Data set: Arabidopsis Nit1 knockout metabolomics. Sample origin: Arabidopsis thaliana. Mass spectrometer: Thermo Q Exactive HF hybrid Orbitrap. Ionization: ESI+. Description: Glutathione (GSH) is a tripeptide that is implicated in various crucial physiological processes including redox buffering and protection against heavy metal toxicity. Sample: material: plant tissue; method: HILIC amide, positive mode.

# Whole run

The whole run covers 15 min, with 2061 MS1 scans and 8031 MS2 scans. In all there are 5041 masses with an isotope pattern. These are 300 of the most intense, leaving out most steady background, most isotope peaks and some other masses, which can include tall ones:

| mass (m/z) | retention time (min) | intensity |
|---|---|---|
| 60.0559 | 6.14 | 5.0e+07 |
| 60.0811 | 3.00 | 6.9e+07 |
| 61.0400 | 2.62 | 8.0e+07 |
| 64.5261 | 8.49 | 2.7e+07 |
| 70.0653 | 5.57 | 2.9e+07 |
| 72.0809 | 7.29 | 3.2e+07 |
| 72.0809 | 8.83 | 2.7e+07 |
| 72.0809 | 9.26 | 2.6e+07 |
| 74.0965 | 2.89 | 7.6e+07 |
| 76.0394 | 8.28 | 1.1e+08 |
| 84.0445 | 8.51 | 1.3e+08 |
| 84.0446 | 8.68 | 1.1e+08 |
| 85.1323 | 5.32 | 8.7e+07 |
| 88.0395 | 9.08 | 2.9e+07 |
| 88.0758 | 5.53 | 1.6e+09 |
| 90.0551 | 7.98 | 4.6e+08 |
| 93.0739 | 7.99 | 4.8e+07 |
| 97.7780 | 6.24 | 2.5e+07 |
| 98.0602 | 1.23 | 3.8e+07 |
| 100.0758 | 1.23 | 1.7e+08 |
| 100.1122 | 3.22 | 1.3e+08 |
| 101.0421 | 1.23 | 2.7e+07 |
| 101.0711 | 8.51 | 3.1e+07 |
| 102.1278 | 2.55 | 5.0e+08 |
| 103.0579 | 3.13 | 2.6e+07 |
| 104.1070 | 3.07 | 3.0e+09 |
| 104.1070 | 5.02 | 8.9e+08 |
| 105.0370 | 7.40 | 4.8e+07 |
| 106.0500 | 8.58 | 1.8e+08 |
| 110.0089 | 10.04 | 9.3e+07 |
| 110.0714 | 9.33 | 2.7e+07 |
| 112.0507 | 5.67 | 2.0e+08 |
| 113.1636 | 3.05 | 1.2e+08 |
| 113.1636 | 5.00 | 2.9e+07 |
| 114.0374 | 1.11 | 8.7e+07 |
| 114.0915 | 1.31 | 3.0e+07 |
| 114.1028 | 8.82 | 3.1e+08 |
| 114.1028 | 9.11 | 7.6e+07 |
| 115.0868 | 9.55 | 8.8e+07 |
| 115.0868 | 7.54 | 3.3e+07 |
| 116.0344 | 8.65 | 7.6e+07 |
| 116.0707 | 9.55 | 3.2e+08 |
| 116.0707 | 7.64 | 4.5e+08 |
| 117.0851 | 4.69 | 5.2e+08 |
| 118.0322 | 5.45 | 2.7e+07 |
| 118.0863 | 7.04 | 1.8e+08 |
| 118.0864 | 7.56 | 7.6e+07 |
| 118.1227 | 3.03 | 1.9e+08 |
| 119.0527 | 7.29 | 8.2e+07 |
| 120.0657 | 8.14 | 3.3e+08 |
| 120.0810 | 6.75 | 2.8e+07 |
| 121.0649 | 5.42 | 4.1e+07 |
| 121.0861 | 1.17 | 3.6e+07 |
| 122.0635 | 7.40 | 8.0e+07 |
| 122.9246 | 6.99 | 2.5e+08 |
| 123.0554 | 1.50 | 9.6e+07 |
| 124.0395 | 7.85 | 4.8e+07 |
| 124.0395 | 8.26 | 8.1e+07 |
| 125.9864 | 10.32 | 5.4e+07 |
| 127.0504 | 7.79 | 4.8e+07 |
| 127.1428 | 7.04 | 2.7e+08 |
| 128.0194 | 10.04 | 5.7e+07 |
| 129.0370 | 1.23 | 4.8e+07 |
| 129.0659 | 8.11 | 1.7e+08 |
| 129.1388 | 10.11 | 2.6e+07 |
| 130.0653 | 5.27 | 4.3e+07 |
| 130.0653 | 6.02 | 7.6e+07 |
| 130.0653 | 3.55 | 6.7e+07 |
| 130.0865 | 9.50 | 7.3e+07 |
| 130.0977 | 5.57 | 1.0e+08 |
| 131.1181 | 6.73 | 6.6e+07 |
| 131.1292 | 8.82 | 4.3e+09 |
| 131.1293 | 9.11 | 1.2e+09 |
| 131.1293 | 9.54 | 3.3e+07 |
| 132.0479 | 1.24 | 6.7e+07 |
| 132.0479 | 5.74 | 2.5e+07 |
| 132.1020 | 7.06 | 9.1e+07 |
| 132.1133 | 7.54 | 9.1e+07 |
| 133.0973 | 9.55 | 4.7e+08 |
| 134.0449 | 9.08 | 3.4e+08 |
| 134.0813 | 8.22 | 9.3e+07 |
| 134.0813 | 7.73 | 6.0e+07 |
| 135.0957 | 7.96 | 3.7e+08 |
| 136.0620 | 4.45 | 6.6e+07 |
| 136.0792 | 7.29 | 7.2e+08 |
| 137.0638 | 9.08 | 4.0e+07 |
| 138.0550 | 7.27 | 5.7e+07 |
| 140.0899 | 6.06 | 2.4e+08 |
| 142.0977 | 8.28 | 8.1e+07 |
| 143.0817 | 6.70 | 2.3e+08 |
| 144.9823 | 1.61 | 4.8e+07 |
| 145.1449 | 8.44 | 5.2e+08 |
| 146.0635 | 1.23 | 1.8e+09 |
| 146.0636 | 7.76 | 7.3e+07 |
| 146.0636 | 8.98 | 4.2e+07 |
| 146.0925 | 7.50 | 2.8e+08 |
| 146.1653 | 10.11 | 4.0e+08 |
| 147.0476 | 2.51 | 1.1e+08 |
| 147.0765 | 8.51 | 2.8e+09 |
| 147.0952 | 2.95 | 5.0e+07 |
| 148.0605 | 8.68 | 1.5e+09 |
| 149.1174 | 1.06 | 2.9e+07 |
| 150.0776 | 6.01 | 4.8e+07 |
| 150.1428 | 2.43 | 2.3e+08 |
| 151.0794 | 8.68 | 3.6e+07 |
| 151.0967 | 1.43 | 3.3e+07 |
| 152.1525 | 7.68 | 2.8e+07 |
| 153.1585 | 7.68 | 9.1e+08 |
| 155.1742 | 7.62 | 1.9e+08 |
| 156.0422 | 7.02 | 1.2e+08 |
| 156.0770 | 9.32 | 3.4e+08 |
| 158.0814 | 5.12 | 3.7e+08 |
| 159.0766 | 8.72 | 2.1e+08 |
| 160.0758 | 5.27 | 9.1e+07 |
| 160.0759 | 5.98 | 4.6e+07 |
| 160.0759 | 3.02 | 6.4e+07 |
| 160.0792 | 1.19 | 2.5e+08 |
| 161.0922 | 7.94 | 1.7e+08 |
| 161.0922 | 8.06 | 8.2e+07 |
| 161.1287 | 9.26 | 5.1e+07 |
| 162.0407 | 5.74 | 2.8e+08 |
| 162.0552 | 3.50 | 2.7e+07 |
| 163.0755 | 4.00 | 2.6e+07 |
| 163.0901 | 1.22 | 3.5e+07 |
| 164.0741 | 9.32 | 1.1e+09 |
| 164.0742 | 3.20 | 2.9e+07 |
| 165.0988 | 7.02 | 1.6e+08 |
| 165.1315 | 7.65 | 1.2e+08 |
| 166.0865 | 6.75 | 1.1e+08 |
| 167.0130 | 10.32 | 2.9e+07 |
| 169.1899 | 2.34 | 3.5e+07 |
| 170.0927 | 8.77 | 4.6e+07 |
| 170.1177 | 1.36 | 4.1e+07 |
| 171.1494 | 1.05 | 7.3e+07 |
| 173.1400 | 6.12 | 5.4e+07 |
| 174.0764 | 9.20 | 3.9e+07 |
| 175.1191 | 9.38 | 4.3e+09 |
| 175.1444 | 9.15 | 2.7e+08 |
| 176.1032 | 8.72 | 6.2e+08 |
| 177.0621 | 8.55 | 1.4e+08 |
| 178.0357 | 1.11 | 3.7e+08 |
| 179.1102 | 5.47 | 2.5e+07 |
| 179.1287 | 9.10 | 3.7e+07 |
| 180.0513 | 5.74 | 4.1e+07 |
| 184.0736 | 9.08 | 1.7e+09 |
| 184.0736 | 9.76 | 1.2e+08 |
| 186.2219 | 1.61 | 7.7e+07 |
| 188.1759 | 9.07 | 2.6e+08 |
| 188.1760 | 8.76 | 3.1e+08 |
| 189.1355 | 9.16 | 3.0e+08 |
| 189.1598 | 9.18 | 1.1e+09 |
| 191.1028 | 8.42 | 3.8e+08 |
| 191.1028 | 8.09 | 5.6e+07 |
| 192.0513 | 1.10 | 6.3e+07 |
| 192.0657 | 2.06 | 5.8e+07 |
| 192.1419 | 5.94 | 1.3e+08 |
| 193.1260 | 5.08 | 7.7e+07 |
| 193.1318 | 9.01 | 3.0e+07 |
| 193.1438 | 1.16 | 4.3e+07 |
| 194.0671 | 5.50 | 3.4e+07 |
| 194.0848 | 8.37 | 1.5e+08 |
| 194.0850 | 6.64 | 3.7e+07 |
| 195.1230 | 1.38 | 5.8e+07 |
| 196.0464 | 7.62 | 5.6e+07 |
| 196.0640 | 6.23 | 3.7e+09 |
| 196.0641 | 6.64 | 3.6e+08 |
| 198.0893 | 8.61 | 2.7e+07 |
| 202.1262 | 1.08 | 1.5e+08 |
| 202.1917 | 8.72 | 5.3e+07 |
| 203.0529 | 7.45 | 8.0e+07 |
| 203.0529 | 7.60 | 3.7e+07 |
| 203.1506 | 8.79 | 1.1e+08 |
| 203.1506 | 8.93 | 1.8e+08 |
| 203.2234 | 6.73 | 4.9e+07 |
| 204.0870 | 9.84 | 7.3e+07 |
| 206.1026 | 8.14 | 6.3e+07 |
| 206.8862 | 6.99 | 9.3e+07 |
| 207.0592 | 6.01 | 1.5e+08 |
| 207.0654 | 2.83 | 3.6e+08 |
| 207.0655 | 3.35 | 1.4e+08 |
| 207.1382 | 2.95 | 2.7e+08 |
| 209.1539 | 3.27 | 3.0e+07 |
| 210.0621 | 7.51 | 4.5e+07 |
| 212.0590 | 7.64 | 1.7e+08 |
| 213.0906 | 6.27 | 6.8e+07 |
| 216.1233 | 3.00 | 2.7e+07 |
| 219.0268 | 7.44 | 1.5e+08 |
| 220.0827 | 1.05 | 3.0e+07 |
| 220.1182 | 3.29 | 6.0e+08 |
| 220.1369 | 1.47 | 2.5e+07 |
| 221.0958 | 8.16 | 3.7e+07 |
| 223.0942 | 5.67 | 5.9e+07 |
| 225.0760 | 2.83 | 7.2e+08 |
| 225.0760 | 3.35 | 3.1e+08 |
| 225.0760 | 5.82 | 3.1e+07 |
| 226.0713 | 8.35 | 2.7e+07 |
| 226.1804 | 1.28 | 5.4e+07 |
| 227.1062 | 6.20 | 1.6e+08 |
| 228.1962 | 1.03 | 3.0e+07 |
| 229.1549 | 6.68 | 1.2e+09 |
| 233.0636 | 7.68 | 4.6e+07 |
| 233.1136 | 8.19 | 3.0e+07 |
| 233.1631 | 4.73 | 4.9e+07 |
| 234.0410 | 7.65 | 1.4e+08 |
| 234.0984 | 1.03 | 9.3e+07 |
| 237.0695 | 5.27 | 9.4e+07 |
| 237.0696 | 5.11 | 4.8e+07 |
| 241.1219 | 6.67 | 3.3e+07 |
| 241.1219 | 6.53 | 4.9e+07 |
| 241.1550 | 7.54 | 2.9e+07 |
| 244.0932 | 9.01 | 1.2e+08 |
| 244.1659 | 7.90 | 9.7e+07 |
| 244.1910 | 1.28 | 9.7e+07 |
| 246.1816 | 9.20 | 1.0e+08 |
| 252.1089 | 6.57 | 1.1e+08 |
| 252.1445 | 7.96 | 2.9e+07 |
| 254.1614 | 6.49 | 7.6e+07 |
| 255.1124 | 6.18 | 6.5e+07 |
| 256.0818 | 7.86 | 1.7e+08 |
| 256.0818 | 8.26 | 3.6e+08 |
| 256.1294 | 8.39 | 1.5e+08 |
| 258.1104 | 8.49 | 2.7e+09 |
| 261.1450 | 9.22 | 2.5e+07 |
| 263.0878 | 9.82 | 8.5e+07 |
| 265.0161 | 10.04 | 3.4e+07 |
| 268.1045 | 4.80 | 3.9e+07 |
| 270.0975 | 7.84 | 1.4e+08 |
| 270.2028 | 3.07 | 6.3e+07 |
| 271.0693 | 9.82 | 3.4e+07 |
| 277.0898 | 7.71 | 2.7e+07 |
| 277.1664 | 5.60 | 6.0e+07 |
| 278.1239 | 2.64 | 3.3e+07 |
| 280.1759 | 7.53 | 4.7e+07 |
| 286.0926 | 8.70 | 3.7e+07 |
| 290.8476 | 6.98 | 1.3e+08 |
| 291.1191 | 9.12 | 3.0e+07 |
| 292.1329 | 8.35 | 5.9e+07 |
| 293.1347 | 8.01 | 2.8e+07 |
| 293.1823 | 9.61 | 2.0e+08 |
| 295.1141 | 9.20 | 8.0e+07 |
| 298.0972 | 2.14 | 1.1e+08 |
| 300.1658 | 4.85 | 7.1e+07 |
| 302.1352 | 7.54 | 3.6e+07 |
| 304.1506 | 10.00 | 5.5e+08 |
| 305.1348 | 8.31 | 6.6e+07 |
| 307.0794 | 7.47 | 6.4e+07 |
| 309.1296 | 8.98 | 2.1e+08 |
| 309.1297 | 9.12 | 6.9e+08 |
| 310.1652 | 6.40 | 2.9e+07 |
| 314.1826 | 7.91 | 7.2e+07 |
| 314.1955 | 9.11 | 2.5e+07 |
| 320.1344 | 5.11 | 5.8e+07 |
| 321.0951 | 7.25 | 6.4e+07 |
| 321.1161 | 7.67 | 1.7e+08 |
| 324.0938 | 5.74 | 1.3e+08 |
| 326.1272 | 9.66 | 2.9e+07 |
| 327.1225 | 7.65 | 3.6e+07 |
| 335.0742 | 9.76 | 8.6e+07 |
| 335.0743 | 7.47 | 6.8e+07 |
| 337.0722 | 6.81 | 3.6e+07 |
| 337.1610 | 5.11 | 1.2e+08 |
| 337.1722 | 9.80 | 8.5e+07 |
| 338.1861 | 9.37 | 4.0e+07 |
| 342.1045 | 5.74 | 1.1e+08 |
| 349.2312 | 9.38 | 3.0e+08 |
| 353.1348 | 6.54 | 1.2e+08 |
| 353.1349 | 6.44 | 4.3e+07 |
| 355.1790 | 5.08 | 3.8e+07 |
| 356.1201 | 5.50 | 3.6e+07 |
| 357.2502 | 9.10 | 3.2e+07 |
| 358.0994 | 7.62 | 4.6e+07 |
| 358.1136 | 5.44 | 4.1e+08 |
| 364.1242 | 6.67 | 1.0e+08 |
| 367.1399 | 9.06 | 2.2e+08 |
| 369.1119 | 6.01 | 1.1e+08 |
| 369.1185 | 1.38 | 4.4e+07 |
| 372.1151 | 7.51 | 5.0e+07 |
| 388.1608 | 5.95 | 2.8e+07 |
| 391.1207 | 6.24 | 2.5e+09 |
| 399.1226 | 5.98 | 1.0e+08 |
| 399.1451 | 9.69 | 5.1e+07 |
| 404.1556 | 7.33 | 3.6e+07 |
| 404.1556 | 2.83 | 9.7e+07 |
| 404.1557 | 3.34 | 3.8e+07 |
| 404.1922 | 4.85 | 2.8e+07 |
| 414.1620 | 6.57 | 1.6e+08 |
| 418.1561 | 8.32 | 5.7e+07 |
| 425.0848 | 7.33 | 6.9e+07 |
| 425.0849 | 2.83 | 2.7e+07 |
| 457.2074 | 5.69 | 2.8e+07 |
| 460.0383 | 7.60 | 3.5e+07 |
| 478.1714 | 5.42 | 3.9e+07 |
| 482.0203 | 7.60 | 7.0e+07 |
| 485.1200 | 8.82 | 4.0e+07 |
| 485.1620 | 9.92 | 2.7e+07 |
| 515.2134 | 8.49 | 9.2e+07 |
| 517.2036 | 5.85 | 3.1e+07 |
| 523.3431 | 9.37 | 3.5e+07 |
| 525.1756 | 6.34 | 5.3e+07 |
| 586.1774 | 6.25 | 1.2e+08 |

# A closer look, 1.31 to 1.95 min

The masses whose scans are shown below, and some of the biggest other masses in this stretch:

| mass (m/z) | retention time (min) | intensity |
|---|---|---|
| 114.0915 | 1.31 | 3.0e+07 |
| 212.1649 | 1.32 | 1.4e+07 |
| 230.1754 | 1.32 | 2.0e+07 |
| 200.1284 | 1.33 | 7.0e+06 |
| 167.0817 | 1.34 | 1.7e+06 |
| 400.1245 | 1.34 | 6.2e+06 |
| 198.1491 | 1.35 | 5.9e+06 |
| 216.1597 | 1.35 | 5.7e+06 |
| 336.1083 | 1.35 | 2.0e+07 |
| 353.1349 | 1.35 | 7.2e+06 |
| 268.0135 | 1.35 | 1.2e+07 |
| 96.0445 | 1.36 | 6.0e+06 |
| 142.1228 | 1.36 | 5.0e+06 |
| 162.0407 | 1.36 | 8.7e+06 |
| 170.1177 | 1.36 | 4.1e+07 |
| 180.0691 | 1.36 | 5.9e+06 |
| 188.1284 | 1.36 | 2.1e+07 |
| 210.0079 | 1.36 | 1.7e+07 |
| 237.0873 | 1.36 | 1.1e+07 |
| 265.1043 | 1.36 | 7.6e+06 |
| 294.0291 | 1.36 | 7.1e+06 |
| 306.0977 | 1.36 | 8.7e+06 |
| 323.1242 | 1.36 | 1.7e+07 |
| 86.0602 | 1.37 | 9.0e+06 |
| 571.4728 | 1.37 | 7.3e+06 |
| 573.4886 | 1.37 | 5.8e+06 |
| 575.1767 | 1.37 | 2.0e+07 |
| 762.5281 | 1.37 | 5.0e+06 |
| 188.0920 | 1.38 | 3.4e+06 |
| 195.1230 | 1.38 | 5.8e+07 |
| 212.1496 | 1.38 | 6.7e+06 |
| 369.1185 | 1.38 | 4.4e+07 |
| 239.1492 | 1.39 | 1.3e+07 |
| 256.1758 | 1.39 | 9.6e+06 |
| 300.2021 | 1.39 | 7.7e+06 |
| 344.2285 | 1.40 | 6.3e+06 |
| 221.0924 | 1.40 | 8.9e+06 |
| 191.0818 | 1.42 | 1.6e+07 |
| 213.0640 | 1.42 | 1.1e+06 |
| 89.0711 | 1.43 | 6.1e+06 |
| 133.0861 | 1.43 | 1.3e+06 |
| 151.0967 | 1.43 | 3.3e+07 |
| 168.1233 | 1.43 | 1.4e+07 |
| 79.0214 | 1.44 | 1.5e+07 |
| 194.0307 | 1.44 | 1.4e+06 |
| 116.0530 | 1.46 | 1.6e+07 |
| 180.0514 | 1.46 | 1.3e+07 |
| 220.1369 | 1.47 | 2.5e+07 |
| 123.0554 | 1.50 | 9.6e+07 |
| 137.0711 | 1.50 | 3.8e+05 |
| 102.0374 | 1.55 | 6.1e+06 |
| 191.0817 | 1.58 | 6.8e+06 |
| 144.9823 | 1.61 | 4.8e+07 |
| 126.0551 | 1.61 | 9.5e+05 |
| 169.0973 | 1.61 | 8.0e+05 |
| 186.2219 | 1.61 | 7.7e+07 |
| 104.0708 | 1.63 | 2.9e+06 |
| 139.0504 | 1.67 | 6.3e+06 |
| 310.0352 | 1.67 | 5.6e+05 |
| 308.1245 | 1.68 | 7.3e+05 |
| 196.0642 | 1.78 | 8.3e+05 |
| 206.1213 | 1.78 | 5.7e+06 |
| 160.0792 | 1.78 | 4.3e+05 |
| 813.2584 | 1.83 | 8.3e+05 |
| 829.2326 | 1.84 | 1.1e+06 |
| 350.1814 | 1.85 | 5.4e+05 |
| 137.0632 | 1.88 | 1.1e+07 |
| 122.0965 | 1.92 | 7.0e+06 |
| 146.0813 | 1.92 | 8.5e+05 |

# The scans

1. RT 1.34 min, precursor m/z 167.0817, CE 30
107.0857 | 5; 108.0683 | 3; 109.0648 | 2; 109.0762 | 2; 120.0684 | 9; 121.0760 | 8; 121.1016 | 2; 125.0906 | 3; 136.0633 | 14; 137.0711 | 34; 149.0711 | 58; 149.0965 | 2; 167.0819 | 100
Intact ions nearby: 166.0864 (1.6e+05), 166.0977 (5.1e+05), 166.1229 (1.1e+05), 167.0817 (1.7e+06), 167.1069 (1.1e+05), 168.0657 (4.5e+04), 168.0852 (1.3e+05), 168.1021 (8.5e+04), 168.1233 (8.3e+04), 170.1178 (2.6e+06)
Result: C8H11N2O2+; most likely C8H10N2O2 as [M+H]+. No structure assigned. (p = 0.94).
Peak assignments: m/z 167.0819 precursor; m/z 149.0711 C8H9N2O+ loss of H2O; m/z 137.0711 C7H9N2O+ loss of CH2O; m/z 136.0633 C7H8N2O+•; m/z 121.0760 C7H9N2+ loss of CH2O2; m/z 120.0684 C7H8N2+•

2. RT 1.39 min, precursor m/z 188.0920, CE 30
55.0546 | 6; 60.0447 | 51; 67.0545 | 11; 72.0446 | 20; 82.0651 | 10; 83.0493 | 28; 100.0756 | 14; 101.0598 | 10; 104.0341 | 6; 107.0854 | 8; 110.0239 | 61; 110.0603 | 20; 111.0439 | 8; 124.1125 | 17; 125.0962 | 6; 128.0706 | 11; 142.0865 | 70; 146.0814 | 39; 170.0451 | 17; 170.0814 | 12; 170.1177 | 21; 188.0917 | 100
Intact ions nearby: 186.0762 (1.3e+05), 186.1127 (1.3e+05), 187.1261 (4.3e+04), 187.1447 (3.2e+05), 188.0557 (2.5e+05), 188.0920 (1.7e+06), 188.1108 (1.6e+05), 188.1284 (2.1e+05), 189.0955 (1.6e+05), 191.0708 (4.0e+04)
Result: Ion formula C8H14NO4+; adduct and structure open. (p = 0.98).
Peak assignments: m/z 188.0917 precursor; m/z 170.0814 C8H12NO3+ loss of H2O; m/z 146.0814 C6H12NO3+ loss of C2H2O; m/z 142.0865 C7H12NO2+ loss of CH2O2; m/z 128.0706 C6H10NO2+ loss of C2H4O2; m/z 111.0439 C6H7O2+ loss of C2H7NO2; m/z 110.0603 C6H8NO+ loss of C2H6O3; m/z 110.0239 C5H4NO2+; m/z 104.0341 C3H6NO3+ loss of C5H8O; m/z 101.0598 C5H9O2+ loss of C3H5NO2; m/z 100.0756 C5H10NO+ loss of C3H4O3; m/z 83.0493 C5H7O+ loss of C3H7NO3; m/z 82.0651 C5H8N+ loss of C3H6O4; m/z 72.0446 C3H6NO+ loss of C5H8O3; m/z 67.0545 C5H7+ loss of C3H7NO4; m/z 60.0447 C2H6NO+ loss of C6H8O3; m/z 55.0546 C4H7+ loss of C4H7NO4

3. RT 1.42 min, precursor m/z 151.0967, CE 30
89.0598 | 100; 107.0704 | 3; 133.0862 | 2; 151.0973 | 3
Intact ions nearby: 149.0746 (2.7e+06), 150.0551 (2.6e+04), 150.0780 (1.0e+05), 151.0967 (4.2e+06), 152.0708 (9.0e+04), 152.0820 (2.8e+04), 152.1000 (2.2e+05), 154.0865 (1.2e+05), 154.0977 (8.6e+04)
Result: [M+H]+ of C6H14O4, probably Triethylene glycol, OCCOCCOCCO. (p = 0.73). Class: Organooxygen compounds.
Structure candidates for C6H14O4 [M+H]+, most likely first: Triethylene glycol, OCCOCCOCCO (0.73); none of these (0.27)
Peak assignments: m/z 151.0973 precursor; m/z 89.0598 C4H9O2+ (*CCOCCO)

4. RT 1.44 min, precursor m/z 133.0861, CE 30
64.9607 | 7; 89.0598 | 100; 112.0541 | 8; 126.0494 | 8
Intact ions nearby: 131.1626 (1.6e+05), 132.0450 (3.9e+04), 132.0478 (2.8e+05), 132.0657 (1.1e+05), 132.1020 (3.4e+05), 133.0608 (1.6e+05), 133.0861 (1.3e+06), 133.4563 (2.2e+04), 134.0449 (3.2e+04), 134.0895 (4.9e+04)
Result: Elutes with scan 3, and together they fit one molecule, C6H14O4, as [M+H]+ there and [M+H-H2O]+ here. The ion is then C6H13O3+.
Peak assignments: m/z 89.0598 C4H9O2+ loss of C2H4O

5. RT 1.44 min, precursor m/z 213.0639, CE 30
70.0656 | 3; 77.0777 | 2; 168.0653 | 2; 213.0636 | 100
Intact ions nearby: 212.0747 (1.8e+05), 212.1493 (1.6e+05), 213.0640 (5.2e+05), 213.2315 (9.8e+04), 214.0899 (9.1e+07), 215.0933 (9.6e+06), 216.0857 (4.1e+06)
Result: Ion formula C10H10N2NaO2+; adduct and structure open. (p = 0.98). Class: Indoles and derivatives. Another ion of the same compound would help confirm this.
Peak assignments: m/z 213.0636 precursor; m/z 168.0653 C9H9N2Na+•; m/z 70.0656 C4H8N+ loss of C6H2NNaO2

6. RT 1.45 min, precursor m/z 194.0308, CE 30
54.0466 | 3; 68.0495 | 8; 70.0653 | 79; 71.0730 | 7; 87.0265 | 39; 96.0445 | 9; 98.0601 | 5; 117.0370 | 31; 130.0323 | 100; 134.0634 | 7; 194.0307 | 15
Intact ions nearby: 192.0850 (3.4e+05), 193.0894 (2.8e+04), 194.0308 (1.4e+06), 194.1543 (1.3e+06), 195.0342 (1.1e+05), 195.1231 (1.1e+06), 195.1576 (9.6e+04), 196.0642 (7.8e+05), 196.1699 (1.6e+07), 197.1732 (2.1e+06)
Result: Best ion formula, uncertain: C6H12NO2S2+. (p = 0.57).
Structure candidates for C6H11NO2S2 [M+H]+, most likely first: C[S+]([O-])C=CCCNC(=O)S (in silico) (0.14); none of these (0.86)
Peak assignments: m/z 194.0307 precursor; m/z 134.0634 C5H12NOS+ loss of COS; m/z 130.0323 C5H8NOS+ loss of CH4OS; m/z 117.0370 C5H9OS+ loss of CH3NOS; m/z 98.0601 C5H8NO+ loss of CH4OS2; m/z 96.0445 C5H6NO+; m/z 87.0265 C4H7S+ loss of C2H5NO2S; m/z 70.0653 C4H8N+ loss of C2H4O2S2; m/z 68.0495 C4H6N+ loss of C2H6O2S2

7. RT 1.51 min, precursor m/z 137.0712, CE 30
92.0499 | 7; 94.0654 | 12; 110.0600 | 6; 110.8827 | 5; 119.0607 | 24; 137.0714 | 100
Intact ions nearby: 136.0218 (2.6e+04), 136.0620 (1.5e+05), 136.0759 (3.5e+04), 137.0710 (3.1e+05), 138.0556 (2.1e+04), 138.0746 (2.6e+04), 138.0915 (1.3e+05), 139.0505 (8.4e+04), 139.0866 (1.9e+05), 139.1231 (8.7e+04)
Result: Ion formula C7H9N2O+; adduct and structure open. (p = 1.00).
Peak assignments: m/z 137.0714 precursor; m/z 119.0607 C7H7N2+ loss of H2O; m/z 110.0600 C6H8NO+ loss of HCN; m/z 94.0654 C6H8N+ loss of HNCO; m/z 92.0499 C6H6N+ loss of CH3NO

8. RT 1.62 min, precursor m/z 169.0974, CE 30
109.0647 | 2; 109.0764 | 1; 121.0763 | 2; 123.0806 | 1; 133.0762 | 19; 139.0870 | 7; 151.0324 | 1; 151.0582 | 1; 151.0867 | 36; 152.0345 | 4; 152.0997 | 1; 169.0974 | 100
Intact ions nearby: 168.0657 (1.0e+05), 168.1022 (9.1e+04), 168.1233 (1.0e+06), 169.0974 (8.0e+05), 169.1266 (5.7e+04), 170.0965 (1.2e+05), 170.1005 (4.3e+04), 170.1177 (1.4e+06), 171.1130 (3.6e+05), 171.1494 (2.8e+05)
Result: C8H13N2O2+; most likely C8H12N2O2 as [M+H]+. No structure assigned. (p = 0.95).
Structure candidates for C8H12N2O2 [M+H]+, most likely first: 2-[5-(2-hydroxyethyl)pyrazin-2-yl]ethanol, OCCc1cnc(CCO)cn1 (0.34); 2-[3-(2-hydroxyethyl)pyrazin-2-yl]ethanol, OCCc1nccnc1CCO (0.25); none of these (0.41)
Peak assignments: m/z 169.0974 precursor; m/z 151.0867 C8H11N2O+ loss of H2O; m/z 139.0870 C7H11N2O+ loss of CH2O; m/z 133.0762 C8H9N2+ loss of 2 H2O; m/z 121.0763 C7H9N2+ loss of CH4O2; m/z 109.0647 C7H9O+ loss of CH4N2O

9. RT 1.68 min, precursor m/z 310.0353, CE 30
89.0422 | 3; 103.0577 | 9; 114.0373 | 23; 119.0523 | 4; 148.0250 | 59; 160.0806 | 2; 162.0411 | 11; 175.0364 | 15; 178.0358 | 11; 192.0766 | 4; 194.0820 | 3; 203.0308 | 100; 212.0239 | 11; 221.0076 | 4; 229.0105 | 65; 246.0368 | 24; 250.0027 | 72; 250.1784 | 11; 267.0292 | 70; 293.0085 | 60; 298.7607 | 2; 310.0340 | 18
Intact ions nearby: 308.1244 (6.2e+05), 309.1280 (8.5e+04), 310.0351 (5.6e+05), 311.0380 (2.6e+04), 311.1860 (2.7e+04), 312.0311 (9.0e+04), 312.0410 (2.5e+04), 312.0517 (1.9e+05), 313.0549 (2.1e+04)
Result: C9H16N3O3S3+; most likely C9H15N3O3S3 as [M+H]+. No structure assigned. (p = 0.91).
Peak assignments: m/z 310.0340 precursor; m/z 293.0085 C9H13N2O3S3+ loss of NH3; m/z 267.0292 C8H15N2O2S3+ loss of HNCO; m/z 250.0027 C8H12NO2S3+ loss of CH4N2O; m/z 246.0368 C8H12N3O2S2+ loss of CH4OS; m/z 229.0105 C8H9N2O2S2+; m/z 212.0239 C6H14NOS3+ loss of C3H2N2O2; m/z 203.0308 C7H11N2OS2+ loss of C2H5NO2S; m/z 178.0358 C6H12NOS2+ loss of C3H4N2O2S; m/z 175.0364 C6H11N2S2+ loss of C3H5NO3S; m/z 162.0411 C6H12NS2+ loss of C3H4N2O3S; m/z 148.0250 C5H10NS2+ loss of C4H6N2O3S; m/z 114.0373 C5H8NS+ loss of C4H8N2O3S2; m/z 103.0577 C5H11S+

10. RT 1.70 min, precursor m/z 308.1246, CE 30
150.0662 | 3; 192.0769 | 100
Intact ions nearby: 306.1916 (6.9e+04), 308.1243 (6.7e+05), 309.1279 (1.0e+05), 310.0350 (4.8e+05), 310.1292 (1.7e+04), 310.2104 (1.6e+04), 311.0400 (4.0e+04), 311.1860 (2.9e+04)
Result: C14H18N3O5+; most likely C14H17N3O5 as [M+H]+. No structure assigned. (p = 1.00). Class: Pyrimidine nucleosides.
Structure candidates for C14H17N3O5 [M+H]+, most likely first: CC(=O)Cc1cnc2ccn(C3CC(O)C(CO)O3)c(=O)n12 (0.46); CC(=O)Cc1cn2c(=O)n(C3CC(O)C(CO)O3)ccc2n1 (in silico) (0.05); none of these (0.49)
Peak assignments: m/z 192.0769 C9H10N3O2+ loss of C5H8O3

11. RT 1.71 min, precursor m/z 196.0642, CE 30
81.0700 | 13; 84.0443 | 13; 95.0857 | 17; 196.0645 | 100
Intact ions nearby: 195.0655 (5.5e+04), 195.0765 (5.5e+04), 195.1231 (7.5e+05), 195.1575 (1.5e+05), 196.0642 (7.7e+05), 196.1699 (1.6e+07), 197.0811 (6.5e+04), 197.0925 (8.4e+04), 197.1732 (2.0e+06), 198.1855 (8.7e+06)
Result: Best ion formula, uncertain: C6H14NO4S+. This scan alone may not settle the call. (p = 0.87) The spectrum may be mixed.
Peak assignments: m/z 196.0645 precursor; m/z 84.0443 C4H6NO+; m/z 81.0700 C6H9+

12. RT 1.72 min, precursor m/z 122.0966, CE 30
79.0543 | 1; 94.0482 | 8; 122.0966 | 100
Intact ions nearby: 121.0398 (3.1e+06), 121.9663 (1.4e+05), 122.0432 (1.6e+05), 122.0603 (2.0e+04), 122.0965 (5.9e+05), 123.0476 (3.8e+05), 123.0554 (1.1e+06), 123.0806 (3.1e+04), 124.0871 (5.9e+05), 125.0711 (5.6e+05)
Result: Ion formula C8H12N+; adduct and structure open.

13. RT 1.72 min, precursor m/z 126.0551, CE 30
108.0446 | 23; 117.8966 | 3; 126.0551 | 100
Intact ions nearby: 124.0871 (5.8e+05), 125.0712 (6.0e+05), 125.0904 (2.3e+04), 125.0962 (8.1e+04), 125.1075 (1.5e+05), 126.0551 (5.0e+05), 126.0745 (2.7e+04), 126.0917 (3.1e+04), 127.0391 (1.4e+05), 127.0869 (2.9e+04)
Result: C6H8NO2+; most likely C6H7NO2 as [M+H]+. No structure assigned. This scan alone may not settle the call. (p = 0.76).
Peak assignments: m/z 126.0551 precursor; m/z 108.0446 C6H6NO+ loss of H2O

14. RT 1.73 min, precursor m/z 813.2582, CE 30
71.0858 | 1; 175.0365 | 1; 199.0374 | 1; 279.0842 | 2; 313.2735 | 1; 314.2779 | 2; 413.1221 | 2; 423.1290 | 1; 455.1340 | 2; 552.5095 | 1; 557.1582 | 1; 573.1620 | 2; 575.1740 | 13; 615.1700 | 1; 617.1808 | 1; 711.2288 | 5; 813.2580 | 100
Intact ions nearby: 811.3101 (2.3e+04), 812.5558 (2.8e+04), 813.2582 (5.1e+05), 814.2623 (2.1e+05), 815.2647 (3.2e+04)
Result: C38H46NaO18+; most likely C38H46O18 as [M+Na]+. No structure assigned. Another ion of the same compound would help confirm this. (p = 0.89).
Peak assignments: m/z 813.2580 precursor; m/z 575.1740 C26H32NaO13+; m/z 573.1620 C28H29O13+; m/z 455.1340 C24H23O9+; m/z 423.1290 C20H23O10+; m/z 413.1221 C20H22NaO8+; m/z 313.2735 C19H37O3+; m/z 279.0842 C12H16NaO6+; m/z 199.0374 C10H8NaO3+; m/z 175.0365 C8H8NaO3+; m/z 71.0858 C5H11+

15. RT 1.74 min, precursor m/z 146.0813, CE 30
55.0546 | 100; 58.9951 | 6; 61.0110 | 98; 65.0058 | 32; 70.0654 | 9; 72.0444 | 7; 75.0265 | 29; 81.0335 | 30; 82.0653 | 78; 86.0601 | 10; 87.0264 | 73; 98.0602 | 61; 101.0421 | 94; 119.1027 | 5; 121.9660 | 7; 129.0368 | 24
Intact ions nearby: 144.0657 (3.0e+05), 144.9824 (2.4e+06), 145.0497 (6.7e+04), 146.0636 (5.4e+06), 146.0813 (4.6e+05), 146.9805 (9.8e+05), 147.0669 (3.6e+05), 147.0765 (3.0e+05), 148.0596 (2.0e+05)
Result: Tentatively N-Isobutyrylglycine, CC(C)C(=O)NCC(=O)O or a related isomer (C6H11NO3, [M+H]+). The spectrum may be mixed.

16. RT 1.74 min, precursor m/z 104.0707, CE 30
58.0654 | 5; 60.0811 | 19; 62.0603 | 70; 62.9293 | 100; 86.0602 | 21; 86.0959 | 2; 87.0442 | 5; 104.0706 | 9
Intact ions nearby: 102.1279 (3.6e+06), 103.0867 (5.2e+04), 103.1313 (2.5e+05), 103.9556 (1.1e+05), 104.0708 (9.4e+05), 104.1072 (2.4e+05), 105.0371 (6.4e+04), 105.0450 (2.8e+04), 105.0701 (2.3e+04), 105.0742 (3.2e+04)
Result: Ion formula C4H10NO2+; adduct and structure open. (p = 1.00).
Peak assignments: m/z 104.0706 precursor; m/z 87.0442 C4H7O2+ loss of NH3; m/z 86.0602 C4H8NO+ loss of H2O; m/z 62.0603 C2H8NO+ loss of C2H2O; m/z 60.0811 C3H10N+ loss of CO2; m/z 58.0654 C3H8N+ loss of CH2O2

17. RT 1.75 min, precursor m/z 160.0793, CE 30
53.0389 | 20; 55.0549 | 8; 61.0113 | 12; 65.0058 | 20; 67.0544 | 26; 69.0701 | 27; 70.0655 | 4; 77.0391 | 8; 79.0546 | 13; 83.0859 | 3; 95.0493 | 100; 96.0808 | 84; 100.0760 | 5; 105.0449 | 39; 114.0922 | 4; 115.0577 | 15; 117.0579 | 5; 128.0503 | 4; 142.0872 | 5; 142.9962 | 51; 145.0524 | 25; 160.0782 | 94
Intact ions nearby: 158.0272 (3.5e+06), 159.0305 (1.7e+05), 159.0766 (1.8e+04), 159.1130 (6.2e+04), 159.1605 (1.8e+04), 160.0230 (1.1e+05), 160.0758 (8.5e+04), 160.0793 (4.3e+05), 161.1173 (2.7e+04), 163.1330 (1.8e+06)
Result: Tentatively 6-methylsulfinylhexanenitrile, C[S+]([O-])CCCCCC#N or a related isomer (C7H13NOS, [M+H]+). (p = 0.51).
Structure candidates for C7H13NOS [M+H]+, most likely first: 6-methylsulfinylhexanenitrile, C[S+]([O-])CCCCCC#N (0.37); 6-(methylthio)hexanenitrile oxide, CSCCCCCC#[N+][O-] (0.07); none of these (0.56)
Peak assignments: m/z 160.0782 precursor; m/z 115.0577 C6H11S+ loss of CH3NO; m/z 114.0922 C6H12NO+ loss of CH2S; m/z 100.0760 C5H10NO+ loss of C2H4S; m/z 96.0808 C6H10N+ loss of CH4OS; m/z 95.0493 C6H7O+; m/z 79.0546 C6H7+; m/z 77.0391 C6H5+; m/z 69.0701 C5H9+ loss of C2H5NOS; m/z 67.0544 C5H7+ loss of C2H7NOS; m/z 65.0058 CH5OS+ loss of C6H9N; m/z 61.0113 C2H5S+ loss of C5H9NO; m/z 55.0549 C4H7+ loss of C3H7NOS; m/z 53.0389 C4H5+ loss of C3H9NOS

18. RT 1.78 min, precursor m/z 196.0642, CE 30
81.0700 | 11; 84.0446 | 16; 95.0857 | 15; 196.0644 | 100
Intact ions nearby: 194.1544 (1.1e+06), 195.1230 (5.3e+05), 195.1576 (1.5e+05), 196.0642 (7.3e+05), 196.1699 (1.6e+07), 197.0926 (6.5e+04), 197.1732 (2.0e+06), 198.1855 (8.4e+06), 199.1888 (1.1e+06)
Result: [M+H]+ of C6H13NO4S, probably MES, O=S(=O)(O)CCN1CCOCC1. This scan alone may not settle the call. (p = 0.88) The spectrum may be mixed.
Structure candidates for C6H13NO4S [M+H]+, most likely first: MES, O=S(=O)(O)CCN1CCOCC1 (0.88); none of these (0.12)
Peak assignments: m/z 196.0644 precursor; m/z 84.0446 C4H6NO+; m/z 81.0700 C6H9+

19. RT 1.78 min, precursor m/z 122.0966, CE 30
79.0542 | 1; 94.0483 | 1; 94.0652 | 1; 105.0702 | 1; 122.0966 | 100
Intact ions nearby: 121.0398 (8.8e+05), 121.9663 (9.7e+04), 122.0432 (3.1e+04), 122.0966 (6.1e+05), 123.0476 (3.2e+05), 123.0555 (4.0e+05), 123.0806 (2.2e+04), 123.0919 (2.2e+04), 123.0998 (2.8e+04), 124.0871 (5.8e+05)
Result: C8H12N+; most likely C8H11N as [M+H]+. No structure assigned. (p = 0.87).
Structure candidates for C8H11N [M+H]+, most likely first: Phenethylamine, NCCc1ccccc1 (0.30); 4-ethylaniline, CCc1ccc(N)cc1 (0.05); none of these (0.65)
Peak assignments: m/z 122.0966 precursor; m/z 105.0702 C8H9+ loss of NH3; m/z 94.0652 C6H8N+ loss of C2H4; m/z 79.0542 C6H7+ loss of C2H5N

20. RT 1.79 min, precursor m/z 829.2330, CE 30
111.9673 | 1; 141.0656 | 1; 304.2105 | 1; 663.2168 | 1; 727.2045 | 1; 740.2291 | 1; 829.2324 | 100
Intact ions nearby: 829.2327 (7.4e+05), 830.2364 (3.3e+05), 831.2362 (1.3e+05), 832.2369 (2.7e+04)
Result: Comes out with scan 14, and the two masses fit one molecule, C38H46O18, as [M+Na]+ there and [M+K]+ here. That would make the ion C38H46KO18+.

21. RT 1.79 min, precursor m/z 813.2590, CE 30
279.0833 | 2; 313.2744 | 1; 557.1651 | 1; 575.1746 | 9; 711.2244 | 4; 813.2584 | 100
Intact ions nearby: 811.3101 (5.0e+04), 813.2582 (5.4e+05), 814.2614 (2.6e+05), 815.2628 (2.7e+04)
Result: C38H46NaO18+; most likely C38H46O18 as [M+Na]+. No structure assigned. Another ion of the same compound would help confirm this. (p = 0.89).
Peak assignments: m/z 813.2584 precursor; m/z 575.1746 C26H32NaO13+; m/z 313.2744 C19H37O3+; m/z 279.0833 C12H16NaO6+

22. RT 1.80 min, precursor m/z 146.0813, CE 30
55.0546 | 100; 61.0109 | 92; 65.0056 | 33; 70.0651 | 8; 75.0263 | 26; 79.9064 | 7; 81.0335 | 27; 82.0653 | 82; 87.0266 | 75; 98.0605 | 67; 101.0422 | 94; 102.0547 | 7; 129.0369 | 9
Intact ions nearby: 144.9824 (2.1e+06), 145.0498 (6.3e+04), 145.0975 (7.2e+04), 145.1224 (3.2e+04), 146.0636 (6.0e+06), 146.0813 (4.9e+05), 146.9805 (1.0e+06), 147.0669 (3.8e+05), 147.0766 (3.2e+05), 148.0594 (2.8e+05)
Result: Tentatively N-Isobutyrylglycine, CC(C)C(=O)NCC(=O)O or a related isomer (C6H11NO3, [M+H]+). The spectrum may be mixed.

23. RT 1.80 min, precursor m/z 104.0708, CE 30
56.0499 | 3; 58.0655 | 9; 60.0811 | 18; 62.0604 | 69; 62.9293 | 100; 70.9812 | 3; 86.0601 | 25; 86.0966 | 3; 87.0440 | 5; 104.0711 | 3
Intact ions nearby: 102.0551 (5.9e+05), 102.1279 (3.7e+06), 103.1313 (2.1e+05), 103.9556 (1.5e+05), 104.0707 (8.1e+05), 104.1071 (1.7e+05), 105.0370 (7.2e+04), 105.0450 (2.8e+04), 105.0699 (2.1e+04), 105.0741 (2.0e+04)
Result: Ion formula C4H10NO2+; adduct and structure open. (p = 1.00).
Peak assignments: m/z 104.0711 precursor; m/z 87.0440 C4H7O2+ loss of NH3; m/z 86.0601 C4H8NO+ loss of H2O; m/z 62.0604 C2H8NO+ loss of C2H2O; m/z 60.0811 C3H10N+ loss of CO2; m/z 58.0655 C3H8N+ loss of CH2O2

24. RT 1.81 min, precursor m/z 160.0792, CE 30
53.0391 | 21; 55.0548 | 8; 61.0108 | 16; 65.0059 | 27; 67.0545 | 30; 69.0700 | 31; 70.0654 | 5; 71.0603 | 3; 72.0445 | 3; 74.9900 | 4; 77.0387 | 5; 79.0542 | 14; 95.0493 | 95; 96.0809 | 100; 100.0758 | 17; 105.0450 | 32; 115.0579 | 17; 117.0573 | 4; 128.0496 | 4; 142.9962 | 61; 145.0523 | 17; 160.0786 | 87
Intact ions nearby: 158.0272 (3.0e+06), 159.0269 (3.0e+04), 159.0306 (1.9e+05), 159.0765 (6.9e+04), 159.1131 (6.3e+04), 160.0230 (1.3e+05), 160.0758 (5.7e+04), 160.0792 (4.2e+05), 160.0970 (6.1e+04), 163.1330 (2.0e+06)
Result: Tentatively 6-methylsulfinylhexanenitrile, C[S+]([O-])CCCCCC#N or a related isomer (C7H13NOS, [M+H]+). (p = 0.51).
Structure candidates for C7H13NOS [M+H]+, most likely first: 6-methylsulfinylhexanenitrile, C[S+]([O-])CCCCCC#N (0.37); 6-(methylthio)hexanenitrile oxide, CSCCCCCC#[N+][O-] (0.07); none of these (0.56)
Peak assignments: m/z 160.0786 precursor; m/z 115.0579 C6H11S+ loss of CH3NO; m/z 100.0758 C5H10NO+ loss of C2H4S; m/z 96.0809 C6H10N+ loss of CH4OS; m/z 95.0493 C6H7O+; m/z 79.0542 C6H7+; m/z 77.0387 C6H5+; m/z 70.0654 C4H8N+ loss of C3H6OS; m/z 69.0700 C5H9+ loss of C2H5NOS; m/z 67.0545 C5H7+ loss of C2H7NOS; m/z 65.0059 CH5OS+ loss of C6H9N; m/z 61.0108 C2H5S+ loss of C5H9NO; m/z 55.0548 C4H7+ loss of C3H7NOS; m/z 53.0391 C4H5+ loss of C3H9NOS

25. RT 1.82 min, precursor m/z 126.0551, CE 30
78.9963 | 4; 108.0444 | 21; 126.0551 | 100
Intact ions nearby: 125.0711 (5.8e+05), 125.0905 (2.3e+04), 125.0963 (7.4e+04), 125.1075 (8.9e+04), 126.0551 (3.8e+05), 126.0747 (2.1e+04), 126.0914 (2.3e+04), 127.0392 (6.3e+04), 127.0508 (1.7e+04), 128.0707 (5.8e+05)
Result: C6H8NO2+; most likely C6H7NO2 as [M+H]+. No structure assigned. This scan alone may not settle the call. (p = 0.76).
Peak assignments: m/z 126.0551 precursor; m/z 108.0444 C6H6NO+ loss of H2O

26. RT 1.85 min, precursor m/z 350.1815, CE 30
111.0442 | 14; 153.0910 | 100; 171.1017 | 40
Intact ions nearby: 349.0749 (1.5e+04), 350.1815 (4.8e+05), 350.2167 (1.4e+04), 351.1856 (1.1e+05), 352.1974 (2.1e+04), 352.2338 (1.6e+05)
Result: C15H28NO8+; most likely C15H24O8 as [M+NH4]+. No structure assigned. (p = 0.99).
Peak assignments: m/z 171.1017 C9H15O3+ loss of C6H13NO5; m/z 153.0910 C9H13O2+ loss of C6H15NO6; m/z 111.0442 C6H7O2+

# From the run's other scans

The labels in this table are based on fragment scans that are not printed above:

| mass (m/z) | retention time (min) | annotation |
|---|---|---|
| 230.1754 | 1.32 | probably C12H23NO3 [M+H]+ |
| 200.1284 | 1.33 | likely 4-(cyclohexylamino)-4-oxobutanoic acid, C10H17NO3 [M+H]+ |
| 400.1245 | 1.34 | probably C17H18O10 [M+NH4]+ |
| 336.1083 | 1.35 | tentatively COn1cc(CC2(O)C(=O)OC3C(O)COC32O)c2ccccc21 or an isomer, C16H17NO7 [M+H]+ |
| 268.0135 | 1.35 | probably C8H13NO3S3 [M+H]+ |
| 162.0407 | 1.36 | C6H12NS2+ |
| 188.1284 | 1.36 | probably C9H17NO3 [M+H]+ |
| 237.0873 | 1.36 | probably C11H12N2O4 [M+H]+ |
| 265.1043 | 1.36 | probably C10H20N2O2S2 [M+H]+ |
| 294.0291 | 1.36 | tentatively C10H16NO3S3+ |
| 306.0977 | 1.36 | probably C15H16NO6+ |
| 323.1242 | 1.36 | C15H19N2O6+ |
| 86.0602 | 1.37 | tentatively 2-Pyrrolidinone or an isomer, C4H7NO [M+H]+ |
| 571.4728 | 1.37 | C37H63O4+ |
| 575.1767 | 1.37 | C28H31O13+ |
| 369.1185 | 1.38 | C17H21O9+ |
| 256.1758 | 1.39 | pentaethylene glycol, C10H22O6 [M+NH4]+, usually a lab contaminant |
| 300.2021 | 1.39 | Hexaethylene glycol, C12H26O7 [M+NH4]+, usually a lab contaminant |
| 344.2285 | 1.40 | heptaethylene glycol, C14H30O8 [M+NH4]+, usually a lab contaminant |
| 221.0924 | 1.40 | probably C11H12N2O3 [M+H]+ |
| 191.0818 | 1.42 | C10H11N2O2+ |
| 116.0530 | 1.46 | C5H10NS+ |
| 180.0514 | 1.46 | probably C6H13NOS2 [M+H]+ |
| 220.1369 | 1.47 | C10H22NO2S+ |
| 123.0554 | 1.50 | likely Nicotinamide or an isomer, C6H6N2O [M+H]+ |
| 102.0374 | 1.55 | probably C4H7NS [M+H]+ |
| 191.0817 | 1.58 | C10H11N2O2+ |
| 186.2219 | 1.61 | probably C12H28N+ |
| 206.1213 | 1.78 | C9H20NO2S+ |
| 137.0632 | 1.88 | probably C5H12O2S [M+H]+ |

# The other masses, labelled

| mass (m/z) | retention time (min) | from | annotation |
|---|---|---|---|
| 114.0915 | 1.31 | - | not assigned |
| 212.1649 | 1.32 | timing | probably [M+H-H2O]+ of the molecule that gives 230.1754 (C12H23NO3) |
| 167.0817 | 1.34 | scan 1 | probably C8H10N2O2 [M+H]+ |
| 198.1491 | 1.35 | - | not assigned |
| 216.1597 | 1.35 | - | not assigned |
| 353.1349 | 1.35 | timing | probably [M+NH4]+ of the molecule that gives 336.1083 (tentatively COn1cc(CC2(O)C(=O)OC3C(O)COC32O)c2ccccc21 or an isomer) |
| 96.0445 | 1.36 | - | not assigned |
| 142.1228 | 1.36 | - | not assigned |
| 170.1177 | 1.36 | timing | probably [M+H-H2O]+ of the molecule that gives 188.1284 (C9H17NO3) |
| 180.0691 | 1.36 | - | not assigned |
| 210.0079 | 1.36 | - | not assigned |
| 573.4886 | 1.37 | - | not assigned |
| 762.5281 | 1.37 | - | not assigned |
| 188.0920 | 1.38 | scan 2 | C8H14NO4+ |
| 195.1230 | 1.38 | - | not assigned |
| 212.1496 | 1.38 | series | probably a PEG-type polymer or detergent, in a series 44.026 Da apart in neutral mass |
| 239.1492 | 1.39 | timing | probably [M+H]+ of the molecule that gives 256.1758 (pentaethylene glycol), usually a lab contaminant |
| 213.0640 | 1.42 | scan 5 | probably C10H10N2NaO2+ |
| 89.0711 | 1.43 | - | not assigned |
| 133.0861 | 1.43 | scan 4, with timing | probably [M+H-H2O]+ of the molecule that gives 151.0967 (likely Triethylene glycol), usually a lab contaminant |
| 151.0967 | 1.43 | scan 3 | likely Triethylene glycol, C6H14O4 [M+H]+, usually a lab contaminant |
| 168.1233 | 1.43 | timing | probably [M+NH4]+ of the molecule that gives 151.0967 (likely Triethylene glycol), usually a lab contaminant |
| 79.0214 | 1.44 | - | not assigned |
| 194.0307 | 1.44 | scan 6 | tentatively C6H12NO2S2+ |
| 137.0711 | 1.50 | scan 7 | C7H9N2O+ |
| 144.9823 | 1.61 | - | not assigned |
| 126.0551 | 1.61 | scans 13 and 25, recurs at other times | probably C6H7NO2 [M+H]+ (perhaps background, or a peak's tail) |
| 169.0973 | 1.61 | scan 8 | probably C8H12N2O2 [M+H]+ |
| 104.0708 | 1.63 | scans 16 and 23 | C4H10NO2+ |
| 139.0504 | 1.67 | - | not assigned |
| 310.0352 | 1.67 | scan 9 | probably C9H15N3O3S3 [M+H]+ |
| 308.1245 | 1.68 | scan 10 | probably C14H17N3O5 [M+H]+ |
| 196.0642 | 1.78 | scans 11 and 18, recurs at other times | likely MES, C6H13NO4S [M+H]+ (the spectrum may be mixed), usually a lab contaminant (perhaps background, or a peak's tail) |
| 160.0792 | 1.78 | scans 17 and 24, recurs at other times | tentatively 6-methylsulfinylhexanenitrile or an isomer, C7H13NOS [M+H]+ (perhaps background, or a peak's tail) |
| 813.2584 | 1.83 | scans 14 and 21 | probably C38H46O18 [M+Na]+ |
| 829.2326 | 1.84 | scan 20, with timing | probably [M+K]+ of the molecule that gives 813.2584 (C38H46O18) |
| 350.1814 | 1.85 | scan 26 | probably C15H24O8 [M+NH4]+ |
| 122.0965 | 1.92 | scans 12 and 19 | probably C8H11N [M+H]+ |
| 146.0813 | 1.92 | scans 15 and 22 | tentatively N-Isobutyrylglycine or an isomer, C6H11NO3 [M+H]+ (the spectrum may be mixed) |

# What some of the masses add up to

- At 1.32 min, 2 masses probably come from one molecule, C12H23NO3: 230.1754 [M+H]+ and 212.1649 [M+H-H2O]+.
- At 1.35 min, 2 masses probably come from one molecule, tentatively COn1cc(CC2(O)C(=O)OC3C(O)COC32O)c2ccccc21 or an isomer (C16H17NO7): 336.1083 [M+H]+ and 353.1349 [M+NH4]+.
- At 1.36 min, 2 masses probably come from one molecule, C9H17NO3: 188.1284 [M+H]+ and 170.1177 [M+H-H2O]+.
- At 1.39 min, 2 masses probably come from one molecule, pentaethylene glycol (C10H22O6), usually a lab contaminant: 256.1758 [M+NH4]+ and 239.1492 [M+H]+.
- At 1.43 min, 3 masses probably come from one molecule, likely Triethylene glycol (C6H14O4), usually a lab contaminant: 151.0967 [M+H]+, 168.1233 [M+NH4]+ and 133.0861 [M+H-H2O]+.
- At 1.83 min, 2 masses probably come from one molecule, C38H46O18: 813.2584 [M+Na]+ and 829.2326 [M+K]+.